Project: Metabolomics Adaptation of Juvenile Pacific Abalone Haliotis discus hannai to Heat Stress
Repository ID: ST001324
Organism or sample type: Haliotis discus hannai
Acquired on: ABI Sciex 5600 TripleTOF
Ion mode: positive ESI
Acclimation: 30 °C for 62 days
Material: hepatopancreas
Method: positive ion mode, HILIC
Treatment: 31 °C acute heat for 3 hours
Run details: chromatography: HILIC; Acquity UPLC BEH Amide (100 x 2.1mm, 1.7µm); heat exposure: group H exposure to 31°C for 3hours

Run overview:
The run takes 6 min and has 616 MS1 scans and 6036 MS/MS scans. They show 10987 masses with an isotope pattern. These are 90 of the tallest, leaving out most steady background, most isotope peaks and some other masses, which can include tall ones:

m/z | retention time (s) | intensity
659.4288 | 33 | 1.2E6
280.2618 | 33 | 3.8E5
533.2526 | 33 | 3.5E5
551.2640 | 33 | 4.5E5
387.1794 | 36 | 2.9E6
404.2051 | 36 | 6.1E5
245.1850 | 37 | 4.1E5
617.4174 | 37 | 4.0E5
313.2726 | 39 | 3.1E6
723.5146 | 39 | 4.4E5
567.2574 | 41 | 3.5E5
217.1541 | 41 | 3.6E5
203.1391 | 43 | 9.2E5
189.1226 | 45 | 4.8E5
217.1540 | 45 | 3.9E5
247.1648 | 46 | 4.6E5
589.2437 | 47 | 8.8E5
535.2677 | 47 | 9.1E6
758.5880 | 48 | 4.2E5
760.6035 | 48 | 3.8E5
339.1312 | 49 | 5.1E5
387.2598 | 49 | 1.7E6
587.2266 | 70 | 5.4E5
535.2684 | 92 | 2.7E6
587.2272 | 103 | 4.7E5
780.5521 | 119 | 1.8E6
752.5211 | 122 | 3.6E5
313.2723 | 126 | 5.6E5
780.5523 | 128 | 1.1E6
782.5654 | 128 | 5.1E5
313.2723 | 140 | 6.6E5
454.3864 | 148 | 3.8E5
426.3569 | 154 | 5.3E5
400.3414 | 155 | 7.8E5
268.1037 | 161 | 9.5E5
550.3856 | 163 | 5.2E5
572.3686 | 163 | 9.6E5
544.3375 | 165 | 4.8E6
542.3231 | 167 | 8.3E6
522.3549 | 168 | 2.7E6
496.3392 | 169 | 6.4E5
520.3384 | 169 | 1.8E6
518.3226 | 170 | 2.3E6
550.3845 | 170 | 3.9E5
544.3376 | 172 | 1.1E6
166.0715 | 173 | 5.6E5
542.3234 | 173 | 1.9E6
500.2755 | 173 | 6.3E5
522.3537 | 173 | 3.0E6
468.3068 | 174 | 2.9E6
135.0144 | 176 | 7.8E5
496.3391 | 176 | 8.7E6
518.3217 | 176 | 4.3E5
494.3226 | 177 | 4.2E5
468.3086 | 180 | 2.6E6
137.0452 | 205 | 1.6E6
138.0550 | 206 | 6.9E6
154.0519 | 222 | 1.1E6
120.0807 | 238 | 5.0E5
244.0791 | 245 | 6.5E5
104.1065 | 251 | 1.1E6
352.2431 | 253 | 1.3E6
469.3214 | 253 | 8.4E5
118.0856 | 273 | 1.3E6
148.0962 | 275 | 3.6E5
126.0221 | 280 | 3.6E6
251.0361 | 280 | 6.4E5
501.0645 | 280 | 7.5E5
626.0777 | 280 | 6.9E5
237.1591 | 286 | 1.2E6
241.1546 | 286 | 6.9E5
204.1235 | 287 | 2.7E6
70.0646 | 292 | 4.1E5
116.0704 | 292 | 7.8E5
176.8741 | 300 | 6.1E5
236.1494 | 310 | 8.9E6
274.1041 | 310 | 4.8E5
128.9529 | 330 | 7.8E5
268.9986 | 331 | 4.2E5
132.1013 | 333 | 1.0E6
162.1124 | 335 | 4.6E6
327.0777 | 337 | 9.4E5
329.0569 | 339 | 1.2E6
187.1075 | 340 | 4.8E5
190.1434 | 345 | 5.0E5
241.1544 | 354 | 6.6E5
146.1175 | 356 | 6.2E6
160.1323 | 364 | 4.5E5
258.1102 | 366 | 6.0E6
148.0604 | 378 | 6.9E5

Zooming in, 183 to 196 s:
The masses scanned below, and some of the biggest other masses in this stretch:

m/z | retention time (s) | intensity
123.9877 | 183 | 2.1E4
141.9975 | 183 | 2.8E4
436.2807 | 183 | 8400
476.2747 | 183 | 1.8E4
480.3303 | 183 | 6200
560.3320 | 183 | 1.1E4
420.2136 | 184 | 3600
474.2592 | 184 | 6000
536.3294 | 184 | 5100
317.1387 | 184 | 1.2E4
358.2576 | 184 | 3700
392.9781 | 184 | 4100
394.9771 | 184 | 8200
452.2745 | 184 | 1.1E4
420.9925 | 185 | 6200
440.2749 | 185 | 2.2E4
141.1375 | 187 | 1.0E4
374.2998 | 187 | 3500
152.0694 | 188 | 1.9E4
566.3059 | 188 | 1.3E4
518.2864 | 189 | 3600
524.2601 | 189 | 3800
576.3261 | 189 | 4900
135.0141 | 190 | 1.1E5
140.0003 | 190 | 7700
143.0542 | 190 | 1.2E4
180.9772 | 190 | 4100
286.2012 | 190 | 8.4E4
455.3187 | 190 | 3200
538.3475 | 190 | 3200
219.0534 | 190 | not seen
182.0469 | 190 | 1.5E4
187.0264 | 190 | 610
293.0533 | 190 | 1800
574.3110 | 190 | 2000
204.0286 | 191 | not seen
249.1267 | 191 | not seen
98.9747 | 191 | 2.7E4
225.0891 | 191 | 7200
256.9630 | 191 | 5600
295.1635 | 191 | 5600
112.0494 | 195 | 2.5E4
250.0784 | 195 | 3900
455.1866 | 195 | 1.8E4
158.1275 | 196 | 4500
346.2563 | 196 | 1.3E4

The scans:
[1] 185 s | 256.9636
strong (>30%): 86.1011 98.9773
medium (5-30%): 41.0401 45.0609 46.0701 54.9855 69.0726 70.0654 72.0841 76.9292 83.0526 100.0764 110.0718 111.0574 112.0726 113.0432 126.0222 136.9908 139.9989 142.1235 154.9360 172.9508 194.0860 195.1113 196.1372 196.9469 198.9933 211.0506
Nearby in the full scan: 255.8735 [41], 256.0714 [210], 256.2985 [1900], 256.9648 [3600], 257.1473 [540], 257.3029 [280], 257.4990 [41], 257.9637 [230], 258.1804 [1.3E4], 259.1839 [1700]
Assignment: Low-mass fragments fit 41.0401 C3H5+.

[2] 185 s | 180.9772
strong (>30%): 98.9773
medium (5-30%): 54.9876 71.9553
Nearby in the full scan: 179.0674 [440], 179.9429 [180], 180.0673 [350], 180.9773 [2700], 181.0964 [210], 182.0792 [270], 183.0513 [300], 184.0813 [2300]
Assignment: Likely inorganic or metal-containing ion.

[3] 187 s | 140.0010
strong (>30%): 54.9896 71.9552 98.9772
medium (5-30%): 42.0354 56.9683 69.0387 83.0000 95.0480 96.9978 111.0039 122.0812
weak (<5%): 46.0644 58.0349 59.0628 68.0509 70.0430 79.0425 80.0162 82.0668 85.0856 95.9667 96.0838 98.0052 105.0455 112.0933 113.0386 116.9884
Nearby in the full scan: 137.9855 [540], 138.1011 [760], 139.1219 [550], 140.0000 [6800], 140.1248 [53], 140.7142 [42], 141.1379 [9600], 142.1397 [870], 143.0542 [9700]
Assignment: Likely inorganic or metal-containing ion.

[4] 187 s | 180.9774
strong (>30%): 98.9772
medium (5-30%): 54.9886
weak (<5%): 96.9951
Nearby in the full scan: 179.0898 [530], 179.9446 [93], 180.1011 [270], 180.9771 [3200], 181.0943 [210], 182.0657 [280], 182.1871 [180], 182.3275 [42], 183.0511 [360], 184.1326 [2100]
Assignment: Likely inorganic or metal-containing ion. This scan alone may not settle the call.

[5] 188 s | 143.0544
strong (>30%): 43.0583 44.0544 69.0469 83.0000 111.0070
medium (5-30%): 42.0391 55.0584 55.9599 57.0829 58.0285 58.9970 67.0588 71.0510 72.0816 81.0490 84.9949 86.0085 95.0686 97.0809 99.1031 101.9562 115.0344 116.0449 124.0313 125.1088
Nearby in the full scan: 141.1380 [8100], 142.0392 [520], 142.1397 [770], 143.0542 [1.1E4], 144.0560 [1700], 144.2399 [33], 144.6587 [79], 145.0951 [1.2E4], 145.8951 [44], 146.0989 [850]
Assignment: Precursor loses HCN to 116.0449. Low-mass fragments fit 72.0816 C4H10N+, 71.0510 C4H7O+, 58.0285 C2H4NO+.

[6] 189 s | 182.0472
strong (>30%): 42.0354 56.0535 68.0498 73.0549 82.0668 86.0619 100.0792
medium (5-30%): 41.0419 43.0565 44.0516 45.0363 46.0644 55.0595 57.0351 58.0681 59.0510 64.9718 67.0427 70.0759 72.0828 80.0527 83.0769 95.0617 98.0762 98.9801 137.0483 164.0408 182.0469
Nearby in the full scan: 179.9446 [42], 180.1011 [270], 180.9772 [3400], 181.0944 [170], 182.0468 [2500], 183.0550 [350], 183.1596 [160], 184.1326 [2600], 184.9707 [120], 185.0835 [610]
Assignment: Ion formula probably C5H12NO4S+. Much of the strong signal is not assigned to this ion.

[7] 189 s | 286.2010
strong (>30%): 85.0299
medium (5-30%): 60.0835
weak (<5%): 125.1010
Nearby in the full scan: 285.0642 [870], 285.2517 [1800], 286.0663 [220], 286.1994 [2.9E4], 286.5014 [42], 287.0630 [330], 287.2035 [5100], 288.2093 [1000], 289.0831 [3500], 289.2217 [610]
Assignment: The ion is C15H28NO4+. Class: Fatty Acyls.
Peak formulas, by exact mass:
  m/z 85.0299 C4H5O2+

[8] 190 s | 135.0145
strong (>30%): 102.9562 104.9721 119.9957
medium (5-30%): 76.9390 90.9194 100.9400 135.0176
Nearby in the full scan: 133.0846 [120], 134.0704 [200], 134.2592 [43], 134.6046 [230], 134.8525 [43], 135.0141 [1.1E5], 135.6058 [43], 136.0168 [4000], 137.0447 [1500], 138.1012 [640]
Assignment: Likely inorganic or metal-containing ion.

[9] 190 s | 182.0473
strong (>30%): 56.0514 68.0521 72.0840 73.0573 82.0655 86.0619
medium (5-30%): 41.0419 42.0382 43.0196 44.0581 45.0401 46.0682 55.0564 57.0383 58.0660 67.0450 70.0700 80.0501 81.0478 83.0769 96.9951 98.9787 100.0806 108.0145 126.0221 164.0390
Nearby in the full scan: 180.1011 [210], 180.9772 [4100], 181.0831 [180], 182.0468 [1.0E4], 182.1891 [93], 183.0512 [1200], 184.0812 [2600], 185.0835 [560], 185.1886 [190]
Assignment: [M+H]+ of C5H11NO4S; best candidate, uncertain: 2-(2-oxopropylamino)ethanesulfonic acid, CC(=O)CNCCS(=O)(=O)O.

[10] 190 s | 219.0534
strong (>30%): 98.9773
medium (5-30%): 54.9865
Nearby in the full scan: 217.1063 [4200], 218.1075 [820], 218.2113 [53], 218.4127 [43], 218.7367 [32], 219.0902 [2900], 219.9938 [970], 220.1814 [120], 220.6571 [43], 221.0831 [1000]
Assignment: Likely metal adduct ion.

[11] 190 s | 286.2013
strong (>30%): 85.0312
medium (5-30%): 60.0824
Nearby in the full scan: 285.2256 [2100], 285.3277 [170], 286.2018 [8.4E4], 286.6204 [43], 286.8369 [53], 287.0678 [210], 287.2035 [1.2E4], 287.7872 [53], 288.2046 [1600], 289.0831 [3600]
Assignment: The ion is C15H28NO4+. This scan alone may not settle the call. Much of the strong signal is not assigned to this ion.

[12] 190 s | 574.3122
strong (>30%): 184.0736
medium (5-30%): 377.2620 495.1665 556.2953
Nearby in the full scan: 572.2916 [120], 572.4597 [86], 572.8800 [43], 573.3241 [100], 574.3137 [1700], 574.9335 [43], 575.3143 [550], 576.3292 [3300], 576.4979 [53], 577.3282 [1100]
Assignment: Ion formula probably C28H49NO9P+.
Peak formulas, by exact mass:
  m/z 184.0736 C5H15NO4P+
Ranked candidates for C28H50NO10P [M+H-H2O]+:
  2-(prostaglandin E2)-glycero-3-phosphocholine, CCCCCC(O)C=CC1C(O)CC(=O)C1CC=CCCCC(=O)OC(CO)COP(=O)([O-])OCC[N+](C)(C)C 0.15
  2-(prostaglandin H2)-glycero-3-phosphocholine, CCCCCC(O)C=CC1C2CC(OO2)C1CC=CCCCC(=O)OC(CO)COP(=O)([O-])OCC[N+](C)(C)C 0.15
  other 0.70

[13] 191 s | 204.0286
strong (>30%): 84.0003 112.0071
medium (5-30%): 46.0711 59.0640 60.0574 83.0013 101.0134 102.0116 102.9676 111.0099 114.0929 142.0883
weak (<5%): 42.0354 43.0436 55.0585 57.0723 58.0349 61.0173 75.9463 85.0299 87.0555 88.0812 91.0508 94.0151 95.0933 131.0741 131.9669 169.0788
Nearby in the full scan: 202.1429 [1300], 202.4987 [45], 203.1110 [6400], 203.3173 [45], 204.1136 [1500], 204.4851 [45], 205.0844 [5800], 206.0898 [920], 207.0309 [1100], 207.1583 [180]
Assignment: Ion formula probably C5H11NNaO4S+. Another ion of the same compound would help confirm this.
Peak formulas, by exact mass:
  m/z 112.0071 CH6NO3S+
  m/z 111.0099 C5H3O3+
  m/z 94.0151 CH4NO4+
  m/z 85.0299 C4H5O2+
  m/z 42.0354 C2H4N+

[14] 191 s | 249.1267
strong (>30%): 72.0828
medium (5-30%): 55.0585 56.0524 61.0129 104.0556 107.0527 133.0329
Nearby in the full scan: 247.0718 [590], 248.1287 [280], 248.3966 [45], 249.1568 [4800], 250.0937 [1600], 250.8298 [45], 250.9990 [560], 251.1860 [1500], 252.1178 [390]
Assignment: [M+H]+ of C10H20N2O3S; probably CSCCC(NC(=O)C(N)C(C)C)C(=O)O or a near isomer. Class: Carboxylic acids and derivatives.
Peak formulas, by exact mass:
  m/z 133.0329 C5H9O2S+
  m/z 107.0527 C4H11OS+
  m/z 72.0828 C4H10N+

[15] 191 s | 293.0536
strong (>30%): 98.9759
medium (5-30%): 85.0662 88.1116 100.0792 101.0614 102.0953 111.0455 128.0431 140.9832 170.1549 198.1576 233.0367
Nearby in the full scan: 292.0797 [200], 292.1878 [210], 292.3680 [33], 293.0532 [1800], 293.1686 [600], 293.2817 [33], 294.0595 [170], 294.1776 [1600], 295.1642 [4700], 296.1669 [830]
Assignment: Precursor loses C2H4O2 to 233.0367. Low-mass fragments fit 88.1116 C5H14N+.

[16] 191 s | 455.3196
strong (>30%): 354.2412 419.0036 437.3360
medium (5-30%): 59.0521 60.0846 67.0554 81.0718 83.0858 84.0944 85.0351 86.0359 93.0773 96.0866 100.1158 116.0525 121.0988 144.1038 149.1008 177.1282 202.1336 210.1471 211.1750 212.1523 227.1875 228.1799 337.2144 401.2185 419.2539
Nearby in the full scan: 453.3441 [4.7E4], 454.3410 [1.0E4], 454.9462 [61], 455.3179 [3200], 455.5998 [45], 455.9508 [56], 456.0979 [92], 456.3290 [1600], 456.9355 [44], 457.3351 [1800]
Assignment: Low-mass fragments fit 83.0858 C6H11+, 81.0718 C6H9+, 67.0554 C5H7+.

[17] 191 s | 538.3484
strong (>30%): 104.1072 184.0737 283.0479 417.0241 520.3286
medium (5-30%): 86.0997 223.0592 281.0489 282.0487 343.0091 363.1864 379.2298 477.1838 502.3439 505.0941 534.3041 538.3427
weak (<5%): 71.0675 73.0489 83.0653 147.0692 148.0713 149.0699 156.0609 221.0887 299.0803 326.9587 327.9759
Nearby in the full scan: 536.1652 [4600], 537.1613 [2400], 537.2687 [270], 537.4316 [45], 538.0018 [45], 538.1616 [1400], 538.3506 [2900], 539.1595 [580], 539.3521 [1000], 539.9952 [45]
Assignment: Ion formula probably C26H53NO8P+.

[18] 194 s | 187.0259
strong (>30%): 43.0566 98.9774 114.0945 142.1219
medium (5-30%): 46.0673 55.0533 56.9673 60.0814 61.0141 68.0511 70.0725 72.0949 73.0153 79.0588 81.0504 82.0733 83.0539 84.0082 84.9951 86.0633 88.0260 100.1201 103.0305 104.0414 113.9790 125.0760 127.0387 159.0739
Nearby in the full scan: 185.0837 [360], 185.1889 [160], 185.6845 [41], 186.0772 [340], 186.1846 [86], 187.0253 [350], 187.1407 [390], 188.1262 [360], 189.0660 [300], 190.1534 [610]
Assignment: Low-mass fragments fit 84.0082 C3H2NO2+, 55.0533 C4H7+. The spectrum may be mixed.

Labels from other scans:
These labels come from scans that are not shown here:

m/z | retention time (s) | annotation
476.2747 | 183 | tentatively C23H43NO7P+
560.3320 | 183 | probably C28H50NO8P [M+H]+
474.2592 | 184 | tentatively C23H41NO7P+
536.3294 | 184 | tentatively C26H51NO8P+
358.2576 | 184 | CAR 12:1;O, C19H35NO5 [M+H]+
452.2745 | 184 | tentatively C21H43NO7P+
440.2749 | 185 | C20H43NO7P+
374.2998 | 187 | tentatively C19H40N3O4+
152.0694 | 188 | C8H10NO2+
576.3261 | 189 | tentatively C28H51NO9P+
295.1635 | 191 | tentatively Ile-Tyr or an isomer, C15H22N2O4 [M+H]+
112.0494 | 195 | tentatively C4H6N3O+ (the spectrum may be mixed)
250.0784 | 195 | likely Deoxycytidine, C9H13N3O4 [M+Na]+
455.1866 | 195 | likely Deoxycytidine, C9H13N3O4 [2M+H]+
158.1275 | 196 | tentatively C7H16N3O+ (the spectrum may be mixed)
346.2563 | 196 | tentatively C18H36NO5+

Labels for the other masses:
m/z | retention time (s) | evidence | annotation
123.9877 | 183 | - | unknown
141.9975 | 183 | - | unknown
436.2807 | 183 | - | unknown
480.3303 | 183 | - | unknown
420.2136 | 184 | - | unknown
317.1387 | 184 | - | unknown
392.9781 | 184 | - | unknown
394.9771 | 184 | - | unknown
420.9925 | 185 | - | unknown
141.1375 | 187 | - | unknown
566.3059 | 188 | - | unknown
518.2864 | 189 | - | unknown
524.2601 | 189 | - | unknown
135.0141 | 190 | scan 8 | probably an inorganic or metal-containing ion
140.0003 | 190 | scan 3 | probably an inorganic or metal-containing ion
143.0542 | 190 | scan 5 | unknown
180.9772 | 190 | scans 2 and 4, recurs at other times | probably an inorganic or metal-containing ion (perhaps background, or a peak's tail)
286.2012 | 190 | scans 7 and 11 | C15H28NO4+
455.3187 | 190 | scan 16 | unknown
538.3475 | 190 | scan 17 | tentatively C26H53NO8P+
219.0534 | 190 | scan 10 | probably a metal adduct ion (not in the survey scan, so doubtful)
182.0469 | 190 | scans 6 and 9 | tentatively 2-(2-oxopropylamino)ethanesulfonic acid, C5H11NO4S [M+H]+
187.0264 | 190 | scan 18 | unknown
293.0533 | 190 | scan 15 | unknown
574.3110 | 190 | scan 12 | tentatively C28H49NO9P+
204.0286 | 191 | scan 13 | tentatively C5H11NNaO4S+ (not in the survey scan, so doubtful)
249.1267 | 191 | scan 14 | likely CSCCC(NC(=O)C(N)C(C)C)C(=O)O or an isomer, C10H20N2O3S [M+H]+ (not in the survey scan, so doubtful)
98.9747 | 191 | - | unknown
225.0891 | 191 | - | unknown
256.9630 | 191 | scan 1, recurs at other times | unknown (perhaps background, or a peak's tail)